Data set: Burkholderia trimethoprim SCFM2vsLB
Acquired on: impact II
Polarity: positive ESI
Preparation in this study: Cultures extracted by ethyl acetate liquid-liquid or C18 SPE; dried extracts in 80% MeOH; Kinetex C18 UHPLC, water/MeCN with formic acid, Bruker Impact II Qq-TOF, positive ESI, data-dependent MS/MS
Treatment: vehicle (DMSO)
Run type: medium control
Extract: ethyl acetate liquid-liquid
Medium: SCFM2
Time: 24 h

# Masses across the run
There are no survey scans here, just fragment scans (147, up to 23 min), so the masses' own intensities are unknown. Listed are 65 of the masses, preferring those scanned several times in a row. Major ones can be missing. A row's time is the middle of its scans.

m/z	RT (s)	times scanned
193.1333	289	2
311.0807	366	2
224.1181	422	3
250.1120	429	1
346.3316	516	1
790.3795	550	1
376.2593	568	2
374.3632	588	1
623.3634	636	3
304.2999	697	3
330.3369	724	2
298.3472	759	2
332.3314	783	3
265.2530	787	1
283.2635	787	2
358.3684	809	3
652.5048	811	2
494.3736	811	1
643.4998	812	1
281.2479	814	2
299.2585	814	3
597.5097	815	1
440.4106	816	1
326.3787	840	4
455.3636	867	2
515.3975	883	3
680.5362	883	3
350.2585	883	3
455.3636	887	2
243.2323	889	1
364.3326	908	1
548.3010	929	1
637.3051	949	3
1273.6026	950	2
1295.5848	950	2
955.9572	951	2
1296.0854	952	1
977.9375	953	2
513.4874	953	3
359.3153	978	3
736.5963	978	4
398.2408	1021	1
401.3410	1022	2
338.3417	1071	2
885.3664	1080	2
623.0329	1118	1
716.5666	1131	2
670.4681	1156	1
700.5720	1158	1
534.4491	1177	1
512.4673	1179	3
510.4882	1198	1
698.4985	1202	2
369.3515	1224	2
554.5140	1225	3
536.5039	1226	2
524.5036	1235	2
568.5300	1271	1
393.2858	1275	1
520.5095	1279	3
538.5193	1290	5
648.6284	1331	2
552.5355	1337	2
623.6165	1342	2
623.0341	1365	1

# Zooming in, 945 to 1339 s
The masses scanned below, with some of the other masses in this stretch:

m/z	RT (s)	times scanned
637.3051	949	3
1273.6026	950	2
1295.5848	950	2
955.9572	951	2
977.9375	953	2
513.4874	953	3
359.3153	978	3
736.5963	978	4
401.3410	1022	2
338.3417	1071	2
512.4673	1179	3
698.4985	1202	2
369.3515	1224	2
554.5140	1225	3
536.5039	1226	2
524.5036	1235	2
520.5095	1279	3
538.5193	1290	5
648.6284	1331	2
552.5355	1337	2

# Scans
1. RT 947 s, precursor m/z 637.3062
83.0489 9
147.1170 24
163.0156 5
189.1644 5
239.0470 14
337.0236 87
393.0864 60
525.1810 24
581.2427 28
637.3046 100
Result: Ion formula probably C33H51O8P2+. (p = 0.77).
Peak formulas, by exact mass: 637.3046 precursor; 581.2427 C29H43O8P2+ (C4H8 lost); 525.1810 C25H35O8P2+; 393.0864 C15H23O8P2+; 189.1644 C14H21+; 163.0156 C5H8O4P+; 147.1170 C11H15+; 83.0489 C5H7O+

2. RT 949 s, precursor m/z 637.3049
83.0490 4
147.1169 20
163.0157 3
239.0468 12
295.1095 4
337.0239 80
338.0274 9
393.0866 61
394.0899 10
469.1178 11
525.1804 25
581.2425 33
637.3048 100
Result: Ion formula probably C33H51O8P2+. (p = 0.63).
Peak formulas, by exact mass: 637.3048 precursor; 581.2425 C29H43O8P2+ (C4H8 lost); 525.1804 C25H35O8P2+; 469.1178 C21H27O8P2+; 393.0866 C15H23O8P2+; 163.0157 C5H8O4P+; 147.1169 C11H15+; 83.0490 C5H7O+

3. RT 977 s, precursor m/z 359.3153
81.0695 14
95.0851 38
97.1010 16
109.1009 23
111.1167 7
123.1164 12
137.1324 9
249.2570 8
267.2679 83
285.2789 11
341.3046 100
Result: Likely the lipid MG 18:0 (C21H42O4, [M+H]+). (p = 0.73).
Peak formulas, by exact mass: 341.3046 C21H41O3+ (H2O lost); 285.2789 C18H37O2+ (C3H6O2 lost); 267.2679 C18H35O+ (C3H8O3 lost); 249.2570 C18H33+; 137.1324 C10H17+; 123.1164 C9H15+; 111.1167 C8H15+; 109.1009 C8H13+; 97.1010 C7H13+; 95.0851 C7H11+; 81.0695 C6H9+

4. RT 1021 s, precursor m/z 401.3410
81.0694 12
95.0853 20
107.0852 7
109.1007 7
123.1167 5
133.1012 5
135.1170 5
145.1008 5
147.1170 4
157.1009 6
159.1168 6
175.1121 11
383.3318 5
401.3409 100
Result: Tentatively 7-Oxocholesterol, CC(C)CCCC(C)C1CCC2C3C(=O)C=C4CC(O)CCC4(C)C3CCC12C (C27H44O2, [M+H]+). (p = 0.60). Likely class: Steroids and steroid derivatives.
Peak formulas, by exact mass: 401.3409 precursor; 383.3318 C27H43O+ (H2O lost); 175.1121 C12H15O+; 159.1168 C12H15+; 157.1009 C12H13+; 147.1170 C11H15+; 145.1008 C11H13+; 135.1170 C10H15+; 133.1012 C10H13+; 123.1167 C9H15+; 109.1007 C8H13+; 107.0852 C8H11+; 95.0853 C7H11+; 81.0694 C6H9+
Ranked candidates for C27H44O2 [M+H]+: 0.60 7-Oxocholesterol, CC(C)CCCC(C)C1CCC2C3C(=O)C=C4CC(O)CCC4(C)C3CCC12C; 0.40 not listed

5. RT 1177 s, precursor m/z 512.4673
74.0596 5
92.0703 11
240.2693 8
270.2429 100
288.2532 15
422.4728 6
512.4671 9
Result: Ion formula probably C31H62NO4+. (p = 0.87).
Peak formulas, by exact mass: 512.4671 precursor; 422.4728 C29H60N+ (C2H2O4 lost); 288.2532 C16H34NO3+; 270.2429 C16H32NO2+; 240.2693 C16H34N+; 92.0703 C3H10NO2+; 74.0596 C3H8NO+

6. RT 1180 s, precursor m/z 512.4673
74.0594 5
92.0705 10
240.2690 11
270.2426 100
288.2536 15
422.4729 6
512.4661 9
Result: Ion formula probably C31H62NO4+. (p = 0.87).
Peak formulas, by exact mass: 512.4661 precursor; 422.4729 C29H60N+ (C2H2O4 lost); 288.2536 C16H34NO3+; 270.2426 C16H32NO2+; 240.2690 C16H34N+; 92.0705 C3H10NO2+; 74.0594 C3H8NO+

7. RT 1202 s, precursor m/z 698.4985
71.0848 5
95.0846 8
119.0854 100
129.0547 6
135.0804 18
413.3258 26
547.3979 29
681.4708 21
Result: Ion formula probably C42H68NO7+. (p = 0.64).
Peak formulas, by exact mass: 681.4708 C42H65O7+ (NH3 lost); 547.3979 C33H55O6+; 413.3258 C24H45O5+; 135.0804 C9H11O+; 129.0547 C6H9O3+; 119.0854 C9H11+; 95.0846 C7H11+; 71.0848 C5H11+
Ranked candidates for C42H64O7 [M+NH4]+: 0.33 CCCCCCCCCCCCCCCCCC(=O)OCC(O)C1OC(c2ccc(C)c(C)c2)OC2COC(c3ccc(C)c(C)c3)OC21; 0.67 not listed

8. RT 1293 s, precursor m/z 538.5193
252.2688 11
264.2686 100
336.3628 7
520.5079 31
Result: Likely the lipid Cer 34:1;O2 (C34H67NO3, [M+H]+). (p = 0.82).
Peak formulas, by exact mass: 520.5079 C34H66NO2+ (H2O lost); 336.3628 C23H46N+; 264.2686 C18H34N+; 252.2688 C17H34N+

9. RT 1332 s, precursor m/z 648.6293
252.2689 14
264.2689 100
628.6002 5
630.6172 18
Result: Likely the lipid Cer 42:2;O2 (C42H81NO3, [M+H]+). (p = 0.82).
Peak formulas, by exact mass: 630.6172 C42H80NO2+ (H2O lost); 264.2689 C18H34N+; 252.2689 C17H34N+

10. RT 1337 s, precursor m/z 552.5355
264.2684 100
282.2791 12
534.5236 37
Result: Likely the lipid Cer 35:1;O2 (C35H69NO3, [M+H]+). (p = 0.76).
Peak formulas, by exact mass: 534.5236 C35H68NO2+ (H2O lost); 282.2791 C18H36NO+; 264.2684 C18H34N+

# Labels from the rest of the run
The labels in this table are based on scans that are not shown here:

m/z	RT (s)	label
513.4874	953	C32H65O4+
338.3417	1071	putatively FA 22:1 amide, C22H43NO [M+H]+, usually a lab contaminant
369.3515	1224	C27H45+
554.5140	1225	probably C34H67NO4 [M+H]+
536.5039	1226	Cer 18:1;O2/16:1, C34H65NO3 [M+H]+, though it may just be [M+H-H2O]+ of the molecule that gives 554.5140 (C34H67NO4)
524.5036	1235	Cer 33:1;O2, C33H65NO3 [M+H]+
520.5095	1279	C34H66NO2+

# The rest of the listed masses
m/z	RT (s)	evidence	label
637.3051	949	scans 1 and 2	tentatively C33H51O8P2+
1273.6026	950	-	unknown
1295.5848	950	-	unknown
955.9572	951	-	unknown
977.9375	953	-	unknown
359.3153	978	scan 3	likely MG 18:0, C21H42O4 [M+H]+
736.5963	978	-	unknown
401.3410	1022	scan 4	tentatively 7-Oxocholesterol, C27H44O2 [M+H]+
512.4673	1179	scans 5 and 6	tentatively C31H62NO4+
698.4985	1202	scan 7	tentatively C42H68NO7+
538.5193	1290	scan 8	likely Cer 34:1;O2, C34H67NO3 [M+H]+
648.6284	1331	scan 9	likely Cer 42:2;O2, C42H81NO3 [M+H]+
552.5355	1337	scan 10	likely Cer 35:1;O2, C35H69NO3 [M+H]+